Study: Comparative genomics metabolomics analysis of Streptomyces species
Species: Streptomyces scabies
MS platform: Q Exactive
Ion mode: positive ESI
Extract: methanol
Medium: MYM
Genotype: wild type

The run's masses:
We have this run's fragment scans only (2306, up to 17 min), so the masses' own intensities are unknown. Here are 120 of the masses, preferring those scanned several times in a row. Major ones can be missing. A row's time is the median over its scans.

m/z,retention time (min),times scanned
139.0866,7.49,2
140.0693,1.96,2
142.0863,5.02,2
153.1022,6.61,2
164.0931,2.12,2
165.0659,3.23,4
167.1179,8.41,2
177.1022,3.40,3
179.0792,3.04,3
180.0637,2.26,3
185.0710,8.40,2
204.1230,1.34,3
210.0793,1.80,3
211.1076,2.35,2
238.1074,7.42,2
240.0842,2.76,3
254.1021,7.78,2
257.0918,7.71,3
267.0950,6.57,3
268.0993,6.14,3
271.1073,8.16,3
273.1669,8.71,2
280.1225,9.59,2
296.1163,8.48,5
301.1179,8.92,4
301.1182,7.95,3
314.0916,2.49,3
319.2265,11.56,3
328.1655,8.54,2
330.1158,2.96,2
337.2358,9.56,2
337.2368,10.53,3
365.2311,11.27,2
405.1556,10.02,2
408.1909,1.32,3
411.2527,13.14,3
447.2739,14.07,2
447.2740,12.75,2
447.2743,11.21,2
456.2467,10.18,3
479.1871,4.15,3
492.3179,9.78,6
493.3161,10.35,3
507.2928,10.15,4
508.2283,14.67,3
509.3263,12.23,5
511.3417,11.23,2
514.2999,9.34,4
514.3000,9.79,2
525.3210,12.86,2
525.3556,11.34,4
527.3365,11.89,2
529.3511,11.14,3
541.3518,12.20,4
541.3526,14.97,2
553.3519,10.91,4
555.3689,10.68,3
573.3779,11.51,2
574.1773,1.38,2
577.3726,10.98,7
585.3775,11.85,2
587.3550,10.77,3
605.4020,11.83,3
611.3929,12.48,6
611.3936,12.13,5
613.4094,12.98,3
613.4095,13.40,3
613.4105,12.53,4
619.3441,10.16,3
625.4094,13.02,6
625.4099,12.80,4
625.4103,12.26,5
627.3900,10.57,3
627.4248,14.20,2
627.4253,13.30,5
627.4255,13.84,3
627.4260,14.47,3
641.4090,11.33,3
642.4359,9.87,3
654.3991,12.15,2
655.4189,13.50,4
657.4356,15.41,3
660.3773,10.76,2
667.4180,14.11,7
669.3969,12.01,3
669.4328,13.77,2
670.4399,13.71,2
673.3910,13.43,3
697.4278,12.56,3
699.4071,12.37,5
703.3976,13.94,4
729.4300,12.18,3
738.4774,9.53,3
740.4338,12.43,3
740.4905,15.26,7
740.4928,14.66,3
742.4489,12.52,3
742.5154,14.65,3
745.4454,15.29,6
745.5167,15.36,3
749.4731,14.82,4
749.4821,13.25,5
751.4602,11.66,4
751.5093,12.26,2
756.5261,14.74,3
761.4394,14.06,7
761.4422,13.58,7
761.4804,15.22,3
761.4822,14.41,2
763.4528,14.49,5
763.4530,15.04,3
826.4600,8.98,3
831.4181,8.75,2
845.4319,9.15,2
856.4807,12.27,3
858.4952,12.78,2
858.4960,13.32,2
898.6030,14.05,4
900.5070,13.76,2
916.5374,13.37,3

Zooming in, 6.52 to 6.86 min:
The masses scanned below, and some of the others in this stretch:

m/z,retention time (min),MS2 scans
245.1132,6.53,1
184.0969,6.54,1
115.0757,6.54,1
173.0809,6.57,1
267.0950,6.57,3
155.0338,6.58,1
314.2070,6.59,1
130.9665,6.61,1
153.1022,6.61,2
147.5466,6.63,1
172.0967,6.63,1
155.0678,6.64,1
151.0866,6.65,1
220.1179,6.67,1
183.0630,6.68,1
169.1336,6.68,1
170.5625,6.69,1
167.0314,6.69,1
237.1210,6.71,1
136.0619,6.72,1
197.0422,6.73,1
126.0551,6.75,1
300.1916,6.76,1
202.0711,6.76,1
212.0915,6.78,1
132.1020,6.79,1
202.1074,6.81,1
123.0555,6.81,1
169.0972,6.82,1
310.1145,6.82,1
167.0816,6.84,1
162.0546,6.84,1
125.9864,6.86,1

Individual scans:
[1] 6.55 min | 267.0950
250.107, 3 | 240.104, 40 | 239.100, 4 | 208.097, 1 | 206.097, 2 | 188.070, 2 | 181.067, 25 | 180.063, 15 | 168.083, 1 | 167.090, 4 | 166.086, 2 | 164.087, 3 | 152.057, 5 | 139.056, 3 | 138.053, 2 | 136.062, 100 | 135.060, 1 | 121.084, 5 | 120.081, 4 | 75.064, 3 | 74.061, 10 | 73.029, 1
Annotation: C10H16N2NaO5+; most likely C10H16N2O5 as [M+Na]+. No structure assigned. This ion alone may not settle the call.
Peak assignments: 239.100 = C9H16N2NaO4+ | 180.063 = C7H11NNaO3+ | 74.061 = C3H8NO+

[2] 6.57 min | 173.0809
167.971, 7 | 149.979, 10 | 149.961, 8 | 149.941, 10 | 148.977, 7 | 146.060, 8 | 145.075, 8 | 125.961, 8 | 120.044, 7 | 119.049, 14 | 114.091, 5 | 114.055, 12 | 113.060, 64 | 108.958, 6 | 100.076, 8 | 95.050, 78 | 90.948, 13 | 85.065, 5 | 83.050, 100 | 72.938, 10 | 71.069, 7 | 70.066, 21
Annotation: Neutral losses: 3 H2O to 119.049, C2H4O2 to 113.060. By mass alone: 114.055 C5H8NO2+, 113.060 C6H9O2+, 100.076 C5H10NO+, 95.050 C6H7O+, 85.065 C5H9O+, 83.050 C5H7O+. No confident formula. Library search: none.

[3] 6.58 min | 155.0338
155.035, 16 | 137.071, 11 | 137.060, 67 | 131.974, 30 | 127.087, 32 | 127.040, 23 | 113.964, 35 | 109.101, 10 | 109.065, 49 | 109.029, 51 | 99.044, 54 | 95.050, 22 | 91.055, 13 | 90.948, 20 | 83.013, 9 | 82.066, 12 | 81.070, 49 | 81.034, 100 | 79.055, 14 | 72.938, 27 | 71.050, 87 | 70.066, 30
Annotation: Neutral losses: CO to 127.040, CH2O2 to 109.029, C2H2O3 to 81.034. By mass alone: 127.040 C6H7O3+, 109.029 C6H5O2+, 99.044 C5H7O2+, 95.050 C6H7O+, 83.013 C4H3O2+. No confident formula. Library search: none.

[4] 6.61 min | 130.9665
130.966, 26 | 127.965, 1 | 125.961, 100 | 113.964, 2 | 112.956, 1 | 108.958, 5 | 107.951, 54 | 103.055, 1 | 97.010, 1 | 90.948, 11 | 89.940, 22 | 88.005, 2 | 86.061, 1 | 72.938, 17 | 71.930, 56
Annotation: Likely inorganic or metal-containing ion.

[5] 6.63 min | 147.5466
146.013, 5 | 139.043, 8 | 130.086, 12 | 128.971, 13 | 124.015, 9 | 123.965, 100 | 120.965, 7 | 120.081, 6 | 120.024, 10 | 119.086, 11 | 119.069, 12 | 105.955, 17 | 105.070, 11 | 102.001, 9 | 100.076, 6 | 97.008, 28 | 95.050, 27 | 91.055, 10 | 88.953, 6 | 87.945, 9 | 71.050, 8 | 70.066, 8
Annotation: No confident formula. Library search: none.

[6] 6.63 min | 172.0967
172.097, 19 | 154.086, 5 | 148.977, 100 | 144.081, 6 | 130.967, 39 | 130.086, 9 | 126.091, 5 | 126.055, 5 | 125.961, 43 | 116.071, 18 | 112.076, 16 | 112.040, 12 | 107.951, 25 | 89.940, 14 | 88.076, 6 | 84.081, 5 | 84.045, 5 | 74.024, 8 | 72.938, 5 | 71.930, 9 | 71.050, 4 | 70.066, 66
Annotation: C8H14NO3+; most likely C8H13NO3 as [M+H]+. No structure assigned. Much of the strong signal is not assigned to this ion.

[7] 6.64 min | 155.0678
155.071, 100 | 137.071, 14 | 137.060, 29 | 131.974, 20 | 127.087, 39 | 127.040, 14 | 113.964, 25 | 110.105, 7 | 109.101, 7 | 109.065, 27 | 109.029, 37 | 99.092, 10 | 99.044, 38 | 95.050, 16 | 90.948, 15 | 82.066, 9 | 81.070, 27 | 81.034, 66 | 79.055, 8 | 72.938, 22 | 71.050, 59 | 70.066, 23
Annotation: By mass alone: 109.029 C6H5O2+, 99.044 C5H7O2+, 82.066 C5H8N+. No confident formula. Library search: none.

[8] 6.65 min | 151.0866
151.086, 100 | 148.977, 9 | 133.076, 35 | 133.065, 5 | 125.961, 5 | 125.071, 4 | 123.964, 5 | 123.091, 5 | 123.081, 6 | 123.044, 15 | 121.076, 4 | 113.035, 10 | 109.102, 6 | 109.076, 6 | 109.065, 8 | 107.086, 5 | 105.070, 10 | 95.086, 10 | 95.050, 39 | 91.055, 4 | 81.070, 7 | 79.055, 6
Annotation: The ion is C8H11N2O+.
Peak assignments: 151.086 = C8H11N2O+ precursor | 133.076 = C8H9N2+ | 125.071 = C6H9N2O+ | 123.091 = C7H11N2+ | 121.076 = C7H9N2+ | 109.076 = C6H9N2+ | 109.065 = C7H9O+ | 95.086 = C7H11+ | 95.050 = C6H7O+ | 91.055 = C7H7+ | 81.070 = C6H9+ | 79.055 = C6H7+

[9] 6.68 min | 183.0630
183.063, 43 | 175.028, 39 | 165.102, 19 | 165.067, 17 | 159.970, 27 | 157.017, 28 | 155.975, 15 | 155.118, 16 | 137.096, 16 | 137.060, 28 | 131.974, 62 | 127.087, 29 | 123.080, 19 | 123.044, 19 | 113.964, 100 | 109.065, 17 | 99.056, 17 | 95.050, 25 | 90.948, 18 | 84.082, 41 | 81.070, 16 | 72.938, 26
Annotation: By mass alone: 81.070 C6H9+. No confident formula. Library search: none.

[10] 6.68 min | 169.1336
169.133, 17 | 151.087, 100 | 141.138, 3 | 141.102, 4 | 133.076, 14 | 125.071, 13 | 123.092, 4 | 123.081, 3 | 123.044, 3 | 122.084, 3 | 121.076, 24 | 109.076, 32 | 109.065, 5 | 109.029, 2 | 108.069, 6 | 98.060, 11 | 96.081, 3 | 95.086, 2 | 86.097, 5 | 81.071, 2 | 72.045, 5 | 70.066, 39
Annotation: Ion formula probably C9H17N2O+.
Peak assignments: 169.133 = C9H17N2O+ precursor | 141.102 = C7H13N2O+ | 125.071 = C6H9N2O+ | 123.092 = C7H11N2+ | 121.076 = C7H9N2+ | 109.076 = C6H9N2+ | 109.065 = C7H9O+ | 98.060 = C5H8NO+ | 86.097 = C5H12N+ | 72.045 = C3H6NO+ | 70.066 = C4H8N+

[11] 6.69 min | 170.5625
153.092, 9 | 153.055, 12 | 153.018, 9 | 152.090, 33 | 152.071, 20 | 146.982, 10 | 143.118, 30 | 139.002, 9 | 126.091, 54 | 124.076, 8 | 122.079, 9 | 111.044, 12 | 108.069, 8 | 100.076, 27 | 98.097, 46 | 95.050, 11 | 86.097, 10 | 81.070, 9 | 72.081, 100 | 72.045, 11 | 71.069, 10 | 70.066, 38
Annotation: No confident formula. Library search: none.

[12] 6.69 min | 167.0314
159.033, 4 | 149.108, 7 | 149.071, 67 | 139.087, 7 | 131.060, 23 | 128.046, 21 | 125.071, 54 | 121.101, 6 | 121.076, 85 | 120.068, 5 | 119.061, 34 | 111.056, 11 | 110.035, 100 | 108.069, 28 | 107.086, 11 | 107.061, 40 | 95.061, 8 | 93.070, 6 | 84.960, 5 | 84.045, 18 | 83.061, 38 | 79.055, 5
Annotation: The ion is C6H8NaO4+. This ion alone may not settle the call. Much of the strong signal is not assigned to this ion.

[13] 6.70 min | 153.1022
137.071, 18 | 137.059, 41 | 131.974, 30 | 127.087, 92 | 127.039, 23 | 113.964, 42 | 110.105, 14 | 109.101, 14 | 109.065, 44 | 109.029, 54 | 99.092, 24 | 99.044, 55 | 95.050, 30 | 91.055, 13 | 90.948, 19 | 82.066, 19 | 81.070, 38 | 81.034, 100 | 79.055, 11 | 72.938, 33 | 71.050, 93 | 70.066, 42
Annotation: The ion is C8H13N2O+.
Peak assignments: 137.071 = C7H9N2O+ | 127.087 = C6H11N2O+ | 109.065 = C7H9O+ | 99.092 = C5H11N2+ | 95.050 = C6H7O+ | 91.055 = C7H7+ | 82.066 = C5H8N+ | 81.070 = C6H9+ | 81.034 = C5H5O+ | 79.055 = C6H7+ | 71.050 = C4H7O+ | 70.066 = C4H8N+

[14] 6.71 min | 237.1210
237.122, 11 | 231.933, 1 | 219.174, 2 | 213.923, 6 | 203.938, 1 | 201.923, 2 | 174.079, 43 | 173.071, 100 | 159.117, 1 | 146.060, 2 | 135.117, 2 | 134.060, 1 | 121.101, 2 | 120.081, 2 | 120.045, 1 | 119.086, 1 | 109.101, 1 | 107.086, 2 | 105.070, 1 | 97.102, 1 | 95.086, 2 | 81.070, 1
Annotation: Ion formula probably C10H18N2NaO3+. This ion alone may not settle the call. Much of the strong signal is not assigned to this ion.

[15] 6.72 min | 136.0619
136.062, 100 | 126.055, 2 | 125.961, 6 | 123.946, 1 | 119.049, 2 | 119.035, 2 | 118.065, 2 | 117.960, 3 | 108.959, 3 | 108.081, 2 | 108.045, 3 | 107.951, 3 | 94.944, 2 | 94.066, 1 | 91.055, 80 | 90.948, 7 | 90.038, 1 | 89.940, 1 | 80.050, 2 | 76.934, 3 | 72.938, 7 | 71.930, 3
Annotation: Ion formula probably C5H6N5+.

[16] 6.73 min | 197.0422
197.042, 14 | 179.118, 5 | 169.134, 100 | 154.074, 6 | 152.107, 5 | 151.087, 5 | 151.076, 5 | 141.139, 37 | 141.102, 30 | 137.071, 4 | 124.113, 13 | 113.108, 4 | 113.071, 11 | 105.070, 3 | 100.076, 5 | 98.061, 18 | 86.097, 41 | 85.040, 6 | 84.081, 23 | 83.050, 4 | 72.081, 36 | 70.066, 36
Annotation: By mass alone: 85.040 C3H5N2O+. No confident formula. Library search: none.

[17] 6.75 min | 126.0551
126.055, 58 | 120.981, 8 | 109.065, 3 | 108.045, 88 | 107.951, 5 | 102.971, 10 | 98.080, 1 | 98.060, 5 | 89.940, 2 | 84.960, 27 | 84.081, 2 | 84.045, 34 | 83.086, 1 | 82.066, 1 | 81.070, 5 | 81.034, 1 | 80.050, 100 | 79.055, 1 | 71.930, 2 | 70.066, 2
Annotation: C6H8NO2+; most likely C6H7NO2 as [M+H]+. No structure assigned.
Candidates for C6H7NO2 [M+H]+, with the chance of each: 4-Aminocatechol, Nc1ccc(O)c(O)c1: 0.19 | not listed: 0.81
Peak assignments: 126.055 = C6H8NO2+ precursor | 108.045 = C6H6NO+ | 98.060 = C5H8NO+ | 84.045 = C4H6NO+ | 80.050 = C5H6N+

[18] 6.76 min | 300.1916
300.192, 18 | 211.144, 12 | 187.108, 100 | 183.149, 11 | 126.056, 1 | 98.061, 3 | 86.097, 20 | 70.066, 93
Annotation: C14H26N3O4+; most likely C14H25N3O4 as [M+H]+. No structure assigned.
Candidates for C14H25N3O4 [M+H]+, with the chance of each: Ile-Pro-Ala, CCC(C)C(N)C(=O)N1CCCC1C(=O)NC(C)C(=O)O: 0.16 | Leu-Pro-Ala, CC(C)CC(N)C(=O)N1CCCC1C(=O)NC(C)C(=O)O: 0.11 | not listed: 0.73
Peak assignments: 300.192 = C14H26N3O4+ precursor | 211.144 = C11H19N2O2+ | 187.108 = C8H15N2O3+ | 183.149 = C10H19N2O+ | 86.097 = C5H12N+ | 70.066 = C4H8N+

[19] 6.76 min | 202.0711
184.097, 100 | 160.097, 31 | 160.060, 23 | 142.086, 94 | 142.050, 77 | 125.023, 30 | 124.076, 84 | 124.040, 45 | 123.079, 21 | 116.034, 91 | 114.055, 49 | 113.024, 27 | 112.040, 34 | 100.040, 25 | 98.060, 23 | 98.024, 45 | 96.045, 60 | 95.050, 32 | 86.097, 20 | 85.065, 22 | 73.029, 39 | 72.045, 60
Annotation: Ion formula probably C8H12NO5+.
Peak assignments: 160.060 = C6H10NO4+ | 142.050 = C6H8NO3+ | 125.023 = C6H5O3+ | 124.076 = C7H10NO+ | 124.040 = C6H6NO2+ | 116.034 = C4H6NO3+ | 114.055 = C5H8NO2+ | 113.024 = C5H5O3+ | 112.040 = C5H6NO2+ | 100.040 = C4H6NO2+ | 98.060 = C5H8NO+ | 98.024 = C4H4NO2+ | 96.045 = C5H6NO+ | 95.050 = C6H7O+ | 86.097 = C5H12N+ | 85.065 = C5H9O+ | 73.029 = C3H5O2+ | 72.045 = C3H6NO+

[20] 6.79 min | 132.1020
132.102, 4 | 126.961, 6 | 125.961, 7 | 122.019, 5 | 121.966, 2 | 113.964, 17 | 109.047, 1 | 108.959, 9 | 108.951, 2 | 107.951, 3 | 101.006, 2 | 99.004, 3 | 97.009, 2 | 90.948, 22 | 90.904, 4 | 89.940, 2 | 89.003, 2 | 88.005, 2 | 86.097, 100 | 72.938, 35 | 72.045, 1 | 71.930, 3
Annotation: [M+H]+ of C6H13NO2; a weak lead is Leucine, CC(C)CC(N)C(=O)O or something close to it. Likely class: Carboxylic acids and derivatives.
Peak assignments: 132.102 = C6H14NO2+ precursor | 86.097 = C5H12N+

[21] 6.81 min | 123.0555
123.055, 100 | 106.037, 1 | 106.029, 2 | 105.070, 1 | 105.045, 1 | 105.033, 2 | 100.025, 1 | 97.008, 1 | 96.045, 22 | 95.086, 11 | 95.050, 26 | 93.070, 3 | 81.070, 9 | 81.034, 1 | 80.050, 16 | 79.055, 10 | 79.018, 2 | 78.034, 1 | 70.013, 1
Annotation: The ion is C6H7N2O+.

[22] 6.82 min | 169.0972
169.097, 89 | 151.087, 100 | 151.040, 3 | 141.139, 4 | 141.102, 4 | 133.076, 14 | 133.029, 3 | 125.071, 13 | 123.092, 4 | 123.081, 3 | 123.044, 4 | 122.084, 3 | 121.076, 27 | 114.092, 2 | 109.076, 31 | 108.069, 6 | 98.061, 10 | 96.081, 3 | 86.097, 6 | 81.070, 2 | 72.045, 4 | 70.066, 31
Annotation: [M+H]+ of C8H12N2O2; best candidate, uncertain: Cyclo(-Ala-Pro), CC1N=C(O)C2CCCN2C1=O.
Candidates for C8H12N2O2 [M+H]+, with the chance of each: Cyclo(-Ala-Pro), CC1N=C(O)C2CCCN2C1=O: 0.53 | N-ethenyl-N-[2-[ethenyl(formyl)amino]ethyl]formamide, C=CN(C=O)CCN(C=C)C=O: 0.03 | 3-[2-[[(Z)-3-oxoprop-1-enyl]amino]ethylamino]prop-2-enal, O=CC=CNCCNC=CC=O: 0.03 | not listed: 0.41
Peak assignments: 169.097 = C8H13N2O2+ precursor | 151.087 = C8H11N2O+ | 133.076 = C8H9N2+ | 125.071 = C6H9N2O+ | 123.044 = C7H7O2+ | 121.076 = C7H9N2+ | 109.076 = C6H9N2+ | 98.061 = C5H8NO+ | 86.097 = C5H12N+ | 72.045 = C3H6NO+ | 70.066 = C4H8N+

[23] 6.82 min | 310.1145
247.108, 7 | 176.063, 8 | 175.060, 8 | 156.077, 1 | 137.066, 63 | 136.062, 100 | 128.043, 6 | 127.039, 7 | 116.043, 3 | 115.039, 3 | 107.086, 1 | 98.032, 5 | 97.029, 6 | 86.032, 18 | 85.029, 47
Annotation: C12H16N5O5+; most likely C12H15N5O5 as [M+H]+. No structure assigned. Likely class: Purine nucleosides.
Candidates for C12H15N5O5 [M+H]+, with the chance of each: CC(=O)OC1C(O)C(CO)OC1n1cnc2c(N)ncnc21: 0.17 | CC(=O)OC1C(CO)OC(n2cnc3c(N)ncnc32)C1O: 0.14 | not listed: 0.69
Peak assignments: 175.060 = C7H11O5+ | 136.062 = C5H6N5+ | 127.039 = C6H7O3+ | 97.029 = C5H5O2+ | 85.029 = C4H5O2+

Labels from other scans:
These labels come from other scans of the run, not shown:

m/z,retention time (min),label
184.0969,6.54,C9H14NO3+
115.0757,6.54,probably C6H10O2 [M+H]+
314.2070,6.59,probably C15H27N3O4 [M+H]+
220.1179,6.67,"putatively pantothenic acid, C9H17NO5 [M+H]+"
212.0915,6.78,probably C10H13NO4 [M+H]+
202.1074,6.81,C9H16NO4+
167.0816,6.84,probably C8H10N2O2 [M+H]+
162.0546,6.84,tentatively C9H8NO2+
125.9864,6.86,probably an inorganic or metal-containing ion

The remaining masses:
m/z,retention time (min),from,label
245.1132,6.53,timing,probably [M+H]+ of the molecule that gives 267.0950 (C10H16N2O5)
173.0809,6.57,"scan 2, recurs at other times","unassigned (perhaps background, or a peak's tail)"
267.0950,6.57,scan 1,probably C10H16N2O5 [M+Na]+
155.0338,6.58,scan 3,unassigned
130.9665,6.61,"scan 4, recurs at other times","probably an inorganic or metal-containing ion (perhaps background, or a peak's tail)"
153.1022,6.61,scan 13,C8H13N2O+
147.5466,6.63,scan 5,unassigned
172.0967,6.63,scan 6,probably C8H13NO3 [M+H]+ (the spectrum may be mixed)
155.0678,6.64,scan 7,unassigned
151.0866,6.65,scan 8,C8H11N2O+
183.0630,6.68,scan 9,unassigned
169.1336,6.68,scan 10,tentatively C9H17N2O+
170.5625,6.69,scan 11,unassigned
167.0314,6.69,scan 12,probably C6H8NaO4+ (the spectrum may be mixed)
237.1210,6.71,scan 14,tentatively C10H18N2NaO3+ (the spectrum may be mixed)
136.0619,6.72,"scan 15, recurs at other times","tentatively C5H6N5+ (perhaps background, or a peak's tail)"
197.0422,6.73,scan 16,unassigned
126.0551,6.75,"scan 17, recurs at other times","probably C6H7NO2 [M+H]+ (perhaps background, or a peak's tail)"
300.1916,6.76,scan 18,probably C14H25N3O4 [M+H]+
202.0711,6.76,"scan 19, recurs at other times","tentatively C8H12NO5+ (perhaps background, or a peak's tail)"
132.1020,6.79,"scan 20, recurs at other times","tentatively Leucine or an isomer, C6H13NO2 [M+H]+ (perhaps background, or a peak's tail)"
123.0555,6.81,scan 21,probably C6H7N2O+
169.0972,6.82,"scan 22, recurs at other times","tentatively Cyclo(-Ala-Pro), C8H12N2O2 [M+H]+ (perhaps background, or a peak's tail)"
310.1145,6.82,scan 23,probably C12H15N5O5 [M+H]+

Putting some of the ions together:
- At 6.57 min, 2 masses probably come from one molecule, C10H16N2O5: 267.0950 [M+Na]+ and 245.1132 [M+H]+.